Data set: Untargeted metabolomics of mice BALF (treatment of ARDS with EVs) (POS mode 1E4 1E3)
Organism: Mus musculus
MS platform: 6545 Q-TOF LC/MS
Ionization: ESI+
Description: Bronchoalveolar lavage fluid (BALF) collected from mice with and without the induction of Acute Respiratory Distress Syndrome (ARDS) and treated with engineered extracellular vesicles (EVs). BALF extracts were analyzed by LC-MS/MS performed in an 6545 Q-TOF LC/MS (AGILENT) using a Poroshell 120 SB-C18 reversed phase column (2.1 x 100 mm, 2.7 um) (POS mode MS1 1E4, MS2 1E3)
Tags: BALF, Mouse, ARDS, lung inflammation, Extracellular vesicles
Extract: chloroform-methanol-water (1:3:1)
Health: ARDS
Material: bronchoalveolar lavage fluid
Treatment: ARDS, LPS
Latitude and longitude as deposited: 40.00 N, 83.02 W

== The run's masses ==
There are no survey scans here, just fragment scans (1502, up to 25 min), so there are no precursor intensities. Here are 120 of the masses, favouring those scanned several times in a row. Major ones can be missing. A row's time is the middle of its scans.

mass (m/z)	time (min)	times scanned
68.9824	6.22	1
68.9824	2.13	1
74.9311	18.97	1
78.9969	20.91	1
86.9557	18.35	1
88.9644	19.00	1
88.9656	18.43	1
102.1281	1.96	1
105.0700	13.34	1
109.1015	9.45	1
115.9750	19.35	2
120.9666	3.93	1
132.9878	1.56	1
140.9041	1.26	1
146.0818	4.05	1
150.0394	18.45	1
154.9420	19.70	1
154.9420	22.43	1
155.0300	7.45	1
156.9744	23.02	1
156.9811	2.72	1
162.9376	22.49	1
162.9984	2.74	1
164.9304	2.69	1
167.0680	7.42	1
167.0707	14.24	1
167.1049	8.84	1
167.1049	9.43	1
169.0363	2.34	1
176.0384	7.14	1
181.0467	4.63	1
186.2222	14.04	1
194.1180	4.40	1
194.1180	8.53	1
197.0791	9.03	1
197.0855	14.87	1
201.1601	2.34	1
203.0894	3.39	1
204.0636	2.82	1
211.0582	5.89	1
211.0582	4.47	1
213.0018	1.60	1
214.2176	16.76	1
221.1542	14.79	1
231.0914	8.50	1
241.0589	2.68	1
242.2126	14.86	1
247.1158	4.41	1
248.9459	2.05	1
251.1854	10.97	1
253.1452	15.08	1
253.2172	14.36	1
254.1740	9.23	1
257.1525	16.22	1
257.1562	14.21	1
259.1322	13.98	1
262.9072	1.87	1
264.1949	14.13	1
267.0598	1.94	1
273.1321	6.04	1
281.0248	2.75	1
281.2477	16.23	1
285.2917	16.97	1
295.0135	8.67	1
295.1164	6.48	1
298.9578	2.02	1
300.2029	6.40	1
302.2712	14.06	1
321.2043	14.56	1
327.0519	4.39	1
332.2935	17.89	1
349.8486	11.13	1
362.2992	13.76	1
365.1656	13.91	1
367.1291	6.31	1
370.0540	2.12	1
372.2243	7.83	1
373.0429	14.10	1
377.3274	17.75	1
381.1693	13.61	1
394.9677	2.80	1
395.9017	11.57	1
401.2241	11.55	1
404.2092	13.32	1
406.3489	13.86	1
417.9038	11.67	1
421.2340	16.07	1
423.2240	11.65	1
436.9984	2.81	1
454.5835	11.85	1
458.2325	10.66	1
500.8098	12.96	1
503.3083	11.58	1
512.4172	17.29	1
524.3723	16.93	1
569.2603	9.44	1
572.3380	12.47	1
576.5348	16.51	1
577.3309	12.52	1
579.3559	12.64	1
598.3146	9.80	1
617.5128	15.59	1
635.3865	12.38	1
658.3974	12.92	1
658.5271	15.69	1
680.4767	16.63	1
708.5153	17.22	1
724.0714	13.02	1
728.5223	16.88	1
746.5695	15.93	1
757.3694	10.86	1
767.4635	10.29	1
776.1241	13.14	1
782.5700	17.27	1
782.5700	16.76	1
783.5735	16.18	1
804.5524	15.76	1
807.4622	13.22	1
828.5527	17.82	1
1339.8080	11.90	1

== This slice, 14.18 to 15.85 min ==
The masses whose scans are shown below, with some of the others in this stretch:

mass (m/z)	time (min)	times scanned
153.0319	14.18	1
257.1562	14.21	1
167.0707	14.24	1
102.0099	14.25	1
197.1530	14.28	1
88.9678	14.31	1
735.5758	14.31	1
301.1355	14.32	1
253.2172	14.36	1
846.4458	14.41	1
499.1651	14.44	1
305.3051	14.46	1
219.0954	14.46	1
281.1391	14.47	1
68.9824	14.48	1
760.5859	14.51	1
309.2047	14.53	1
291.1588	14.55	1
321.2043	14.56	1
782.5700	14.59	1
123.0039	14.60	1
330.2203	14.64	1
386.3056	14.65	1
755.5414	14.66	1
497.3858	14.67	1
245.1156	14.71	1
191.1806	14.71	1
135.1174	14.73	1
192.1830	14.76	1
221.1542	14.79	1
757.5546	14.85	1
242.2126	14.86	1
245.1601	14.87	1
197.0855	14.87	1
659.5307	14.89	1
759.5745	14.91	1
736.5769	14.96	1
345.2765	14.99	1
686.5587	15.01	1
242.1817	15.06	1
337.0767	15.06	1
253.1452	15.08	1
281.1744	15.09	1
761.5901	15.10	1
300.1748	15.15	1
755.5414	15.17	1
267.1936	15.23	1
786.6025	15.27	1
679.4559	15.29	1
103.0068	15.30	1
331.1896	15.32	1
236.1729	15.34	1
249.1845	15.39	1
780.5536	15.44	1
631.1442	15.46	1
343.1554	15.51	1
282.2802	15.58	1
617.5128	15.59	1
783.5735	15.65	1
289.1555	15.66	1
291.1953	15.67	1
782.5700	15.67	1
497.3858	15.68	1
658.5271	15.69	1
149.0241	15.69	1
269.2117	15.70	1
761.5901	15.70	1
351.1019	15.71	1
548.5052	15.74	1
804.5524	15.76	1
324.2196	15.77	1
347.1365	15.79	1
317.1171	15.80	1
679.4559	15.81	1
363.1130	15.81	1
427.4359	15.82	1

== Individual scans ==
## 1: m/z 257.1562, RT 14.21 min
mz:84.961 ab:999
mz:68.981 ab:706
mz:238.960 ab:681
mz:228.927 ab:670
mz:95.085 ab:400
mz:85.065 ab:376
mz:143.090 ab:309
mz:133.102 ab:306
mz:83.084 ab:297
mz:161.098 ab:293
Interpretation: Formula: undetermined. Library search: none.

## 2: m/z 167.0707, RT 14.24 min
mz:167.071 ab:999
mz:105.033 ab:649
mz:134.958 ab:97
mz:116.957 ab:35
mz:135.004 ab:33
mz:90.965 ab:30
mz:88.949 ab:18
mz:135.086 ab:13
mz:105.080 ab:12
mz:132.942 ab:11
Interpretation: Tentatively 2-Hydroxyethyl benzoate, O=C(OCCO)c1ccccc1 (C9H10O3, [M+H]+). This scan alone may not settle the call.
Structure candidates for C9H10O3 [M+H]+, most likely first: 2-Hydroxyethyl benzoate, O=C(OCCO)c1ccccc1: 0.56; none of these: 0.44
Peak formulas, by exact mass: m/z 105.033 C7H5O+ (C2H6O2 lost); m/z 167.071 C9H11O3+ (precursor)

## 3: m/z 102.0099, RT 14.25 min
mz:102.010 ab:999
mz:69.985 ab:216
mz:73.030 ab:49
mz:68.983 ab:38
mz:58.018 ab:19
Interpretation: Reads as inorganic or metal-containing ion. This scan alone may not settle the call.

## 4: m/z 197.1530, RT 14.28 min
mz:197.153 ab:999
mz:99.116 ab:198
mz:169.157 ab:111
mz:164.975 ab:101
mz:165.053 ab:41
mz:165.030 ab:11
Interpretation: Tentative composition C12H21O2+. This scan alone may not settle the call.

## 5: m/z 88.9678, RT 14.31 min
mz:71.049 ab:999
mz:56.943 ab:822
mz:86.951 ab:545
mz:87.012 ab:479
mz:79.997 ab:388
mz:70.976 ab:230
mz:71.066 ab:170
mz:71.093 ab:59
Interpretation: Reads as inorganic or metal-containing ion. This scan alone may not settle the call.

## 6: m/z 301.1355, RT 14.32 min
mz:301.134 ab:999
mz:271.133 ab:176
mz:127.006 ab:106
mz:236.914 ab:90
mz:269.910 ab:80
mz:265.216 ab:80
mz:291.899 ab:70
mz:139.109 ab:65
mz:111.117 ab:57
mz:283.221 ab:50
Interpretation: Formula: undetermined. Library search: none.

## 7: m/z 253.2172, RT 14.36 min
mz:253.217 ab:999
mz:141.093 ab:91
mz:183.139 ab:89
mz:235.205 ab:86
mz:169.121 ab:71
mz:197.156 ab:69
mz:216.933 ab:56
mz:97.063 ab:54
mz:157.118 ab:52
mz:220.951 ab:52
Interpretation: Ion C16H29O2+, likely [M+H]+ of C16H28O2; structure open.

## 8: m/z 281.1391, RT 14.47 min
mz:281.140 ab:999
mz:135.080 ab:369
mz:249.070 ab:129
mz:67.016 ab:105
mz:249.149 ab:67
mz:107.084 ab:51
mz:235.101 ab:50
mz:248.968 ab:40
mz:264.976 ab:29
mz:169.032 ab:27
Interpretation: Ion formula C15H21O5+; adduct and structure open. This scan alone may not settle the call.

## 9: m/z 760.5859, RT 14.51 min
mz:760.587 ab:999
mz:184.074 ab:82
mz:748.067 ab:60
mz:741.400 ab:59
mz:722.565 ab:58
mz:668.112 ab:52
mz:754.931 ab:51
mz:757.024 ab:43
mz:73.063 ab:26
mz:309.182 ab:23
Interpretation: Level 3: PC 34:1 | C42H82NO8P | [M+H]+.
Peak formulas, by exact mass: m/z 184.074 C5H15NO4P+; m/z 309.182 C14H30O5P+; m/z 722.565 C39H81NO8P+ (C3H2 lost); m/z 760.587 C42H83NO8P+ (precursor)

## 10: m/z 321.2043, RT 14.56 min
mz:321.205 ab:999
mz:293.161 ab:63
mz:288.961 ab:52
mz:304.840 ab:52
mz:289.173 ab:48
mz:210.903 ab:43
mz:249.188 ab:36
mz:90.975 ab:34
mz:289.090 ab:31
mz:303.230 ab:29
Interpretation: Formula: undetermined. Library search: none.

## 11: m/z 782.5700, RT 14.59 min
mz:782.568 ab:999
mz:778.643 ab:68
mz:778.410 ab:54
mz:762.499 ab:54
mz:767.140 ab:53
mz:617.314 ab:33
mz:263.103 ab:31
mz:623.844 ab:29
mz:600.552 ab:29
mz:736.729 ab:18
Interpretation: Comes out with scan 9, and together they fit one molecule, C42H82NO8P, as [M+H]+ there and [M+Na]+ here. The ion is then C42H82NNaO8P+.

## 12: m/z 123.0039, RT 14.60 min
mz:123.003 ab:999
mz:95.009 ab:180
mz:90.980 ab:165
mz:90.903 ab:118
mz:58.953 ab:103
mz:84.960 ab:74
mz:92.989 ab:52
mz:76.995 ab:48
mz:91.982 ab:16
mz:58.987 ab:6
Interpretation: Reads as inorganic or metal-containing ion.

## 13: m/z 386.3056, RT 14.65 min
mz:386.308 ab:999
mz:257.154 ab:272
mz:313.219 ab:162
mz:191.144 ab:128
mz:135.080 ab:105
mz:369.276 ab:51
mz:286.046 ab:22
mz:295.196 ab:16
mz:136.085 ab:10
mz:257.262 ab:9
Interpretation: [M+NH4]+ of C25H36O2; a weak lead is 2,2'-Methylenebis(6-tert-butyl-4-ethylphenol), CCc1cc(Cc2cc(CC)cc(C(C)(C)C)c2O)c(O)c(C(C)(C)C)c1 or something close to it. Class: Benzene and substituted derivatives.
Structure candidates for C25H36O2 [M+NH4]+, most likely first: 2,2'-Methylenebis(6-tert-butyl-4-ethylphenol), CCc1cc(Cc2cc(CC)cc(C(C)(C)C)c2O)c(O)c(C(C)(C)C)c1: 0.44; Cc1cc(C(C)(C)C)c(O)c(C)c1Cc1c(C)cc(C(C)(C)C)c(O)c1C: 0.17; none of these: 0.39
Peak formulas, by exact mass: m/z 135.080 C9H11O+; m/z 191.144 C13H19O+ (C12H21NO lost); m/z 257.154 C17H21O2+ (C8H19N lost); m/z 313.219 C21H29O2+ (C4H11N lost); m/z 386.308 C25H40NO2+ (precursor)

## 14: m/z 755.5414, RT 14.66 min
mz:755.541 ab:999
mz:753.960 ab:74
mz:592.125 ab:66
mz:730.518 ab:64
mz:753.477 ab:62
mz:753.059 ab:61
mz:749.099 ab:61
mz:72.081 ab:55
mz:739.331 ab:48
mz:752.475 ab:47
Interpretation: Formula: undetermined. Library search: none.

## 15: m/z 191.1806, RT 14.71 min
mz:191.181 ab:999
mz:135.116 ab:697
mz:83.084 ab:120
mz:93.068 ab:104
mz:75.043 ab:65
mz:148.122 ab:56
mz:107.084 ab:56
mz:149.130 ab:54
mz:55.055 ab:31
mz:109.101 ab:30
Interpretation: Ion formula C14H23+; adduct and structure open.
Structure candidates for C14H24O [M+H-H2O]+, most likely first: CC(C)=CC1(O)C2(C)CCC(C2)C1(C)C: 0.08; 2-methyl-4-(2,6,6-trimethylcyclohexen-1-yl)but-3-en-2-ol, CC1=C(C=CC(C)(C)O)C(C)(C)CCC1: 0.04; 1,2,3,3,5,6-hexamethylbicyclo[2.2.2]oct-5-en-2-ol, CC1=C(C)C2(C)CCC1C(C)(C)C2(C)O: 0.03; none of these: 0.85
Peak formulas, by exact mass: m/z 55.055 C4H7+ (C10H16 lost); m/z 83.084 C6H11+ (C8H12 lost); m/z 107.084 C8H11+ (C6H12 lost); m/z 109.101 C8H13+ (C6H10 lost); m/z 135.116 C10H15+ (C4H8 lost); m/z 191.181 C14H23+ (precursor)

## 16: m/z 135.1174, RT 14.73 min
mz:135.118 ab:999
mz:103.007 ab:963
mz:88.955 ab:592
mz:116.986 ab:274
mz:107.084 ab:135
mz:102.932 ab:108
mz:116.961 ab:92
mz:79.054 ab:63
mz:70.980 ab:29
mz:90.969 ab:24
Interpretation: Tentative composition C10H15+.

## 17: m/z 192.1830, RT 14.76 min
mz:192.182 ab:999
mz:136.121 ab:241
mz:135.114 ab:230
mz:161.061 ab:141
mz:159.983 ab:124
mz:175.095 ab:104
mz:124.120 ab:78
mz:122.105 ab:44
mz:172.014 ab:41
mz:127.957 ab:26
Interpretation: Tentative composition C14H23+. The selected precursor is its M+1 isotope peak.

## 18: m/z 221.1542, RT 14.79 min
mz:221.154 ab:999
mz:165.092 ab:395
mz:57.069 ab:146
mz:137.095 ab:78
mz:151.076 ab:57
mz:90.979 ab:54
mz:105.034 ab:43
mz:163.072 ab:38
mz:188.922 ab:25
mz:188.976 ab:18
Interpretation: Ion C14H21O2+, likely [M+H]+ of C14H20O2; structure open.
Structure candidates for C14H20O2 [M+H]+, most likely first: 2,6-Di-tert-butyl-1,4-benzoquinone, CC(C)(C)C1=CC(=O)C=C(C(C)(C)C)C1=O: 0.24; CC(C)(C)C1=CC(=O)C(C(C)(C)C)=CC1=O: 0.11; none of these: 0.65
Peak formulas, by exact mass: m/z 57.069 C4H9+ (C10H12O2 lost); m/z 105.034 C7H5O+ (C7H16O lost); m/z 151.076 C9H11O2+ (C5H10 lost); m/z 165.092 C10H13O2+ (C4H8 lost); m/z 221.154 C14H21O2+ (precursor)

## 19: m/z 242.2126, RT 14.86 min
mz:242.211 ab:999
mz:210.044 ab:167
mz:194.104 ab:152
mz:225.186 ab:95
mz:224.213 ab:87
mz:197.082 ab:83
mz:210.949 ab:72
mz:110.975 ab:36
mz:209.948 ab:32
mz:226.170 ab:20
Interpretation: Ion formula C14H28NO2+; adduct and structure open. This scan alone may not settle the call.

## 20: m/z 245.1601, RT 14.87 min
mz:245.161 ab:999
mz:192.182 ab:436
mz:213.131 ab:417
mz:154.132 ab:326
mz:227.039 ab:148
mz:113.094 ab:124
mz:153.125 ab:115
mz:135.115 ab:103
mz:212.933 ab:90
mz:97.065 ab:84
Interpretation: Formula: undetermined. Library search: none.

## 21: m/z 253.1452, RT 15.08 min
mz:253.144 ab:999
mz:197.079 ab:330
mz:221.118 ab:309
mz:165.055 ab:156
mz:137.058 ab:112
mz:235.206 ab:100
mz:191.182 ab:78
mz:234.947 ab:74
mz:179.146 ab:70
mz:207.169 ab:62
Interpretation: Ion formula C14H21O4+; adduct and structure open. This scan alone may not settle the call.

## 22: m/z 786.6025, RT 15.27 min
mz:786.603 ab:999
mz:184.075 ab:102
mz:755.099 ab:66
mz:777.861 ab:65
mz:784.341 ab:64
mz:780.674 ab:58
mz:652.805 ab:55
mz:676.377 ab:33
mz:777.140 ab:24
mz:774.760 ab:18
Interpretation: phosphatidylcholine; PC 36:2; C44H84NO8P; [M+H]+. Only the total of carbons and double bonds is known.
Peak formulas, by exact mass: m/z 184.075 C12H10NO+; m/z 786.603 C44H85NO8P+ (precursor)

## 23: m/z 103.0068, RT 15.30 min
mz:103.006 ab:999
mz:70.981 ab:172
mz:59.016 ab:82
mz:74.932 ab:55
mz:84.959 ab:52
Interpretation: Reads as inorganic or metal-containing ion.

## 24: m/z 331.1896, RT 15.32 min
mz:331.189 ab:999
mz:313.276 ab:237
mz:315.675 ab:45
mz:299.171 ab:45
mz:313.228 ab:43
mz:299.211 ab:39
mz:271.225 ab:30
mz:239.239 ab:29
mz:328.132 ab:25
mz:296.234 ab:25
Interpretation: Tentative composition C18H28NaO4+. This scan alone may not settle the call.

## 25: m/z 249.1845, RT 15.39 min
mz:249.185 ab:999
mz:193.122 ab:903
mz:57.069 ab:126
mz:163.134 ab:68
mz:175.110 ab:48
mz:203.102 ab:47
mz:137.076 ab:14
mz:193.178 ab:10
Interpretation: [M+H]+ of C16H24O2, probably 3',5'-Bis(tert-butyl)-4'-hydroxyacetophenone, CC(=O)c1cc(C(C)(C)C)c(O)c(C(C)(C)C)c1.
Structure candidates for C16H24O2 [M+H]+, most likely first: 3',5'-Bis(tert-butyl)-4'-hydroxyacetophenone, CC(=O)c1cc(C(C)(C)C)c(O)c(C(C)(C)C)c1: 0.74; 1-(3,5-ditert-butyl-2-hydroxyphenyl)ethanone, CC(=O)c1cc(C(C)(C)C)cc(C(C)(C)C)c1O: 0.03; 7-tert-butyl-2,2,8-trimethyl-3,4-dihydrochromen-6-ol, Cc1c2c(cc(O)c1C(C)(C)C)CCC(C)(C)O2: 0.03; none of these: 0.20
Peak formulas, by exact mass: m/z 57.069 C4H9+ (piece *C(C)(C)C); m/z 193.122 C12H17O2+ (piece *c1cc(C(C)=O)cc(C(C)(C)C)c1O); m/z 249.185 C16H25O2+ (precursor)

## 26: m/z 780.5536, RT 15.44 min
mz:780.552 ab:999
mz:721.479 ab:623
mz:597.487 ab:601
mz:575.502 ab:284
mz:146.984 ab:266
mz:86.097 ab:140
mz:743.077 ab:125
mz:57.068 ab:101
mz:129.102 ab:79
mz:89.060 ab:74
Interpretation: Probably PC 34:2, C42H80NO8P, as [M+Na]+.
Peak formulas, by exact mass: m/z 86.097 C5H12N+; m/z 146.984 C4H4O4P+; m/z 721.479 C39H71NaO8P+ (C3H9N lost); m/z 780.552 C42H80NNaO8P+ (precursor)

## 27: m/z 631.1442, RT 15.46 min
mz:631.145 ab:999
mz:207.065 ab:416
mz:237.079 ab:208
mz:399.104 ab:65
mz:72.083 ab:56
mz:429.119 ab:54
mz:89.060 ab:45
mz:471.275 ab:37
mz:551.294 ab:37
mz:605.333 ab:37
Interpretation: Ion C31H28NaO13+, likely [M+Na]+ of C31H28O13; structure open. Another ion of the same compound would help confirm this.
Peak formulas, by exact mass: m/z 89.060 C4H9O2+; m/z 207.065 C11H11O4+; m/z 631.145 C31H28NaO13+ (precursor)

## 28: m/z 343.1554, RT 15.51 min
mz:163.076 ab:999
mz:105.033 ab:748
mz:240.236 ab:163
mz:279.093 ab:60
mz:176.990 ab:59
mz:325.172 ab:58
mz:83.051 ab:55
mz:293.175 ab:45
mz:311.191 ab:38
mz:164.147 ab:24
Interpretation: [M+H]+ of C20H22O5; a weak lead is Di(propylene glycol) dibenzoate, CC(COCC(C)OC(=O)c1ccccc1)OC(=O)c1ccccc1 or something close to it. This scan alone may not settle the call.
Structure candidates for C20H22O5 [M+H]+, most likely first: Di(propylene glycol) dibenzoate, CC(COCC(C)OC(=O)c1ccccc1)OC(=O)c1ccccc1: 0.25; 3-(3-benzoyloxypropoxy)propyl benzoate, O=C(OCCCOCCCOC(=O)c1ccccc1)c1ccccc1: 0.15; 2-(2-benzoyloxypropoxy)propyl benzoate, CC(COC(=O)c1ccccc1)OCC(C)OC(=O)c1ccccc1: 0.06; 2-(1-benzoyloxypropan-2-yloxy)propyl benzoate, CC(COC(=O)c1ccccc1)OC(C)COC(=O)c1ccccc1: 0.05; none of these: 0.49
Peak formulas, by exact mass: m/z 105.033 C7H5O+; m/z 163.076 C10H11O2+ (C10H12O3 lost)

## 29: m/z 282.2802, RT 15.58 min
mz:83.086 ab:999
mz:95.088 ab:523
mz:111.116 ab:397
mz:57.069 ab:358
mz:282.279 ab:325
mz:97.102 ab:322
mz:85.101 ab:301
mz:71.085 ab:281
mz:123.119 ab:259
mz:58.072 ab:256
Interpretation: Ion formula C18H36NO+; adduct and structure open.
Peak formulas, by exact mass: m/z 57.069 C4H9+; m/z 71.085 C5H11+; m/z 83.086 C6H11+ (C12H25NO lost); m/z 85.101 C6H13+ (C12H23NO lost); m/z 97.102 C7H13+ (C11H23NO lost); m/z 111.116 C8H15+ (C10H21NO lost); m/z 282.279 C18H36NO+ (precursor)

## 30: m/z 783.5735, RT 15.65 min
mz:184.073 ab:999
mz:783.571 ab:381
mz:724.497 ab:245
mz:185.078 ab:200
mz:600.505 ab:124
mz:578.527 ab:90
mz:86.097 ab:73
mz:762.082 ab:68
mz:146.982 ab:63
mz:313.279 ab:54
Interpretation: Losses from the precursor: C3H9N to 724.497. Formula: undetermined. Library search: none.

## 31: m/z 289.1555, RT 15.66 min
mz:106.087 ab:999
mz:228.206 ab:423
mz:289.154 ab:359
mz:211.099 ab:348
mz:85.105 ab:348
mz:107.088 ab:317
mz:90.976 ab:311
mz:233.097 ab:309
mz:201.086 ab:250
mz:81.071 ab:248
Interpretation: Tentative composition C12H27NaO4P+. This scan alone may not settle the call. Much of the strong signal is not assigned to this ion.

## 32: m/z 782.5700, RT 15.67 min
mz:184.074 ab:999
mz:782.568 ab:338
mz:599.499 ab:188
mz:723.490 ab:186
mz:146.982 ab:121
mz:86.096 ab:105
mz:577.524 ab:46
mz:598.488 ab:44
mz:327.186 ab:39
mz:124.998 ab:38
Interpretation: Tentative composition C42H82NNaO8P+.
Peak formulas, by exact mass: m/z 86.096 C5H12N+; m/z 146.982 C2H5NaO4P+; m/z 723.490 C39H73NaO8P+ (C3H9N lost); m/z 782.568 C42H82NNaO8P+ (precursor)

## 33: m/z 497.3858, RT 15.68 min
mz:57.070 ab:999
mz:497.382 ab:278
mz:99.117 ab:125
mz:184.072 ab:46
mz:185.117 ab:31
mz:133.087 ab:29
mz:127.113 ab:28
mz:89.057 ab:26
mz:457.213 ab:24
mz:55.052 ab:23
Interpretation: [M+H-H2O]+ of C29H54O7; a weak lead is CCCCC(CC)C(=O)OCC(CO)(COC(=O)C(CC)CCCC)COC(=O)C(CC)CCCC or something close to it.
Structure candidates for C29H54O7 [M+H-H2O]+, most likely first: CCCCC(CC)C(=O)OCC(CO)(COC(=O)C(CC)CCCC)COC(=O)C(CC)CCCC: 0.30; CCCC(CCC)C(=O)OCC(CO)(COC(=O)C(CCC)CCC)COC(=O)C(CCC)CCC (in silico): 0.05; none of these: 0.65
Peak formulas, by exact mass: m/z 57.070 C4H9+; m/z 99.117 C7H15+; m/z 497.382 C29H53O6+ (precursor)

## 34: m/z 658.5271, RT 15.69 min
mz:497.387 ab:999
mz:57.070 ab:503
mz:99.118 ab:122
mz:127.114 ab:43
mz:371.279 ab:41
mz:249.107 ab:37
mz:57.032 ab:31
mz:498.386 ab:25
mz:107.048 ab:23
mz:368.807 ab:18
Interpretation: [M+NH4]+ of C37H68O8; a weak lead is CCCCC(CC)C(=O)OCC(COC(=O)C(CC)CCCC)(COC(=O)C(CC)CCCC)COC(=O)C(CC)CCCC or something close to it.
Structure candidates for C37H68O8 [M+NH4]+, most likely first: CCCCC(CC)C(=O)OCC(COC(=O)C(CC)CCCC)(COC(=O)C(CC)CCCC)COC(=O)C(CC)CCCC: 0.25; CCCC(CCC)C(=O)OCC(COC(=O)C(CCC)CCC)(COC(=O)C(CCC)CCC)COC(=O)C(CCC)CCC: 0.13; CC(C)C(C(=O)OCC(COC(=O)C(C(C)C)C(C)C)(COC(=O)C(C(C)C)C(C)C)COC(=O)C(C(C)C)C(C)C)C(C)C: 0.05; [3-octanoyloxy-2,2-bis(octanoyloxymethyl)propyl] octanoate, CCCCCCCC(=O)OCC(COC(=O)CCCCCCC)(COC(=O)CCCCCCC)COC(=O)CCCCCCC: 0.04; none of these: 0.53
Peak formulas, by exact mass: m/z 57.070 C4H9+; m/z 99.118 C7H15+; m/z 371.279 C21H39O5+; m/z 497.387 C29H53O6+ (C8H19NO2 lost)

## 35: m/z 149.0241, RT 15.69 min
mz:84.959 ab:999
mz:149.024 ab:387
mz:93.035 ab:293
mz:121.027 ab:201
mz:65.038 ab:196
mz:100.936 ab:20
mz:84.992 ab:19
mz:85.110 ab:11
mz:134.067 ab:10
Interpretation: Tentative composition C8H5O3+.

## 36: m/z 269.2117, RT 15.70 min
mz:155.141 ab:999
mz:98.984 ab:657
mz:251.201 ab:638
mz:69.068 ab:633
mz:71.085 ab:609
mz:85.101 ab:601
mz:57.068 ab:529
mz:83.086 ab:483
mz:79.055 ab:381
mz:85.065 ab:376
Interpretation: Ion formula C16H29O3+; adduct and structure open.
Peak formulas, by exact mass: m/z 71.085 C5H11+ (C11H18O3 lost); m/z 79.055 C6H7+ (C10H22O3 lost); m/z 83.086 C6H11+ (C10H18O3 lost); m/z 85.065 C5H9O+ (C11H20O2 lost); m/z 85.101 C6H13+ (C10H16O3 lost); m/z 251.201 C16H27O2+ (H2O lost)

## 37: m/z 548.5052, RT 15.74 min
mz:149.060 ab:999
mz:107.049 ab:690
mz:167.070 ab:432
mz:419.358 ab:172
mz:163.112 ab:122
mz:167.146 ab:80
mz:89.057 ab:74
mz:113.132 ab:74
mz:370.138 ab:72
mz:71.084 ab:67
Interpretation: [M+NH4]+ of C35H62O3; probably Irganox 1076, CCCCCCCCCCCCCCCCCCOC(=O)CCc1cc(C(C)(C)C)c(O)c(C(C)(C)C)c1 or a near isomer.
Structure candidates for C35H62O3 [M+NH4]+, most likely first: Irganox 1076, CCCCCCCCCCCCCCCCCCOC(=O)CCc1cc(C(C)(C)C)c(O)c(C(C)(C)C)c1: 0.35; octadecyl 3-(2,3-ditert-butyl-4-hydroxyphenyl)propanoate, CCCCCCCCCCCCCCCCCCOC(=O)CCc1ccc(O)c(C(C)(C)C)c1C(C)(C)C: 0.05; none of these: 0.60
Peak formulas, by exact mass: m/z 71.084 C5H11+; m/z 107.049 C7H7O+; m/z 113.132 C8H17+; m/z 149.060 C9H9O2+; m/z 163.112 C11H15O+; m/z 167.070 C9H11O3+

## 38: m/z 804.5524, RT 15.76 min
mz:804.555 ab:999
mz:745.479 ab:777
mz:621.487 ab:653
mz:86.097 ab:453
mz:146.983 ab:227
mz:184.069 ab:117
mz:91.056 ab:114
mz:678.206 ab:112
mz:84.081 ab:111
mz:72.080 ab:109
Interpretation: Ion C44H80NNaO8P+, likely [M+Na]+ of C44H80NO8P; structure open.
Peak formulas, by exact mass: m/z 72.080 C4H10N+; m/z 84.081 C5H10N+; m/z 86.097 C5H12N+; m/z 146.983 C2H5NaO4P+; m/z 745.479 C41H71NaO8P+ (C3H9N lost); m/z 804.555 C44H80NNaO8P+ (precursor)

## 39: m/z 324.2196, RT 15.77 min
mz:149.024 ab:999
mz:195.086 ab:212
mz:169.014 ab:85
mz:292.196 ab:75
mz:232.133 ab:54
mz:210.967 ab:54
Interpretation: Tentative composition C18H30NO4+. Class: Benzene and substituted derivatives. This scan alone may not settle the call.
Peak formulas, by exact mass: m/z 149.024 C8H5O3+

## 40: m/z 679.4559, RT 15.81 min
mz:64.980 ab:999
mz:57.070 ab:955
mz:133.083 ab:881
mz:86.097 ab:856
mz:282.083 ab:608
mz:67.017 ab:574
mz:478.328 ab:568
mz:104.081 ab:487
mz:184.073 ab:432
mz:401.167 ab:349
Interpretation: Formula: undetermined. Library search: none.

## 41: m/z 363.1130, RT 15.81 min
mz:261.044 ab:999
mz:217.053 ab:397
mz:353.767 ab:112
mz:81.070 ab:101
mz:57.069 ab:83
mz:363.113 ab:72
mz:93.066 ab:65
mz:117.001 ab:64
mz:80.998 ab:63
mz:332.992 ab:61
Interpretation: Losses from the precursor: C6H10O4 to 217.053. Formula candidates: C16H19N4O4S+, score 0.24. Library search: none.

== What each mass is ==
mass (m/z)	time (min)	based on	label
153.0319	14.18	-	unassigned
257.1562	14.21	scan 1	unassigned
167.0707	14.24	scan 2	tentatively 2-Hydroxyethyl benzoate, C9H10O3 [M+H]+, usually a lab contaminant
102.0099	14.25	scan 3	probably an inorganic or metal-containing ion
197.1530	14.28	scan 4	tentatively C12H21O2+
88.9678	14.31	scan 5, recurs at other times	probably an inorganic or metal-containing ion (perhaps background, or a peak's tail)
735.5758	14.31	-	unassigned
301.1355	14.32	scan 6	unassigned
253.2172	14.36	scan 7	probably C16H28O2 [M+H]+
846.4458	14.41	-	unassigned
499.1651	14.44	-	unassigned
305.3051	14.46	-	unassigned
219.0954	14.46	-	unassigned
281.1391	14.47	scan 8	probably C15H21O5+
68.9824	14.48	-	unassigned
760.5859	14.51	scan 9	PC 34:1, C42H82NO8P [M+H]+
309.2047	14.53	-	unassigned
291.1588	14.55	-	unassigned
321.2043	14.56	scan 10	unassigned
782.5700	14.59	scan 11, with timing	probably [M+Na]+ of the molecule that gives 760.5859 (PC 34:1)
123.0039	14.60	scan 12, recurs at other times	probably an inorganic or metal-containing ion (perhaps background, or a peak's tail)
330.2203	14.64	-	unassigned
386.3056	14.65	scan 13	tentatively 2,2'-Methylenebis(6-tert-butyl-4-ethylphenol) or an isomer, C25H36O2 [M+NH4]+, usually a lab contaminant
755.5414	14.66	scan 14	unassigned
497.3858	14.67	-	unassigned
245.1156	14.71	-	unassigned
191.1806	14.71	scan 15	C14H23+
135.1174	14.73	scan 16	tentatively C10H15+
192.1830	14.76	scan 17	perhaps an isotope peak of C14H23+
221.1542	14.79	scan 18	probably C14H20O2 [M+H]+
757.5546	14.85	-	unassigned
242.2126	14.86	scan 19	probably C14H28NO2+
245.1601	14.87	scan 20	unassigned
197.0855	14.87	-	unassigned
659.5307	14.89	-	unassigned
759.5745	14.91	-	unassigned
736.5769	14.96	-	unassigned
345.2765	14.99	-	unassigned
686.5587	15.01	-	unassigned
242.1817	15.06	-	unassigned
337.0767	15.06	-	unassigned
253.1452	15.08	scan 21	probably C14H21O4+
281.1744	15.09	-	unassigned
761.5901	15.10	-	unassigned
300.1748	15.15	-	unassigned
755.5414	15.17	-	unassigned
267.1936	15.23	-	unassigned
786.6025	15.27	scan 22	PC 36:2, C44H84NO8P [M+H]+
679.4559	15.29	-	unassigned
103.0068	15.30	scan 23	probably an inorganic or metal-containing ion
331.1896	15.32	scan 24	tentatively C18H28NaO4+
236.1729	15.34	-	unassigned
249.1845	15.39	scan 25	likely 3',5'-Bis(tert-butyl)-4'-hydroxyacetophenone, C16H24O2 [M+H]+, usually a lab contaminant
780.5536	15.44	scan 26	likely PC 34:2, C42H80NO8P [M+Na]+
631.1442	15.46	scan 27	probably C31H28O13 [M+Na]+
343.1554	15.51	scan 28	tentatively Di(propylene glycol) dibenzoate or an isomer, C20H22O5 [M+H]+, usually a lab contaminant
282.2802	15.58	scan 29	C18H36NO+
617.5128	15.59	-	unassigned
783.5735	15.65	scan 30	unassigned
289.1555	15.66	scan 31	tentatively C12H27NaO4P+ (the spectrum may be mixed)
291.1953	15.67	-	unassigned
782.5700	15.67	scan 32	tentatively C42H82NNaO8P+
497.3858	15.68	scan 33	tentatively CCCCC(CC)C(=O)OCC(CO)(COC(=O)C(CC)CCCC)COC(=O)C(CC)CCCC or an isomer, C29H54O7 [M+H-H2O]+, usually a lab contaminant
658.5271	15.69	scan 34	tentatively CCCCC(CC)C(=O)OCC(COC(=O)C(CC)CCCC)(COC(=O)C(CC)CCCC)COC(=O)C(CC)CCCC or an isomer, C37H68O8 [M+NH4]+, usually a lab contaminant
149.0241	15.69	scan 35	tentatively C8H5O3+
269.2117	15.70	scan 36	C16H29O3+
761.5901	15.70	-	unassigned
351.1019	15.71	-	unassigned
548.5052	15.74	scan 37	likely Irganox 1076 or an isomer, C35H62O3 [M+NH4]+, usually a lab contaminant
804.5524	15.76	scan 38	probably C44H80NO8P [M+Na]+
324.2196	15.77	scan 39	tentatively C18H30NO4+
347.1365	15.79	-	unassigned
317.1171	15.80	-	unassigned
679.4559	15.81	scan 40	unassigned
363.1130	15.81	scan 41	unassigned
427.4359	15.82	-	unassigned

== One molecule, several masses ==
- At 14.51 min, 2 masses probably come from one molecule, PC 34:1 (C42H82NO8P): 760.5859 [M+H]+ and 782.5700 [M+Na]+.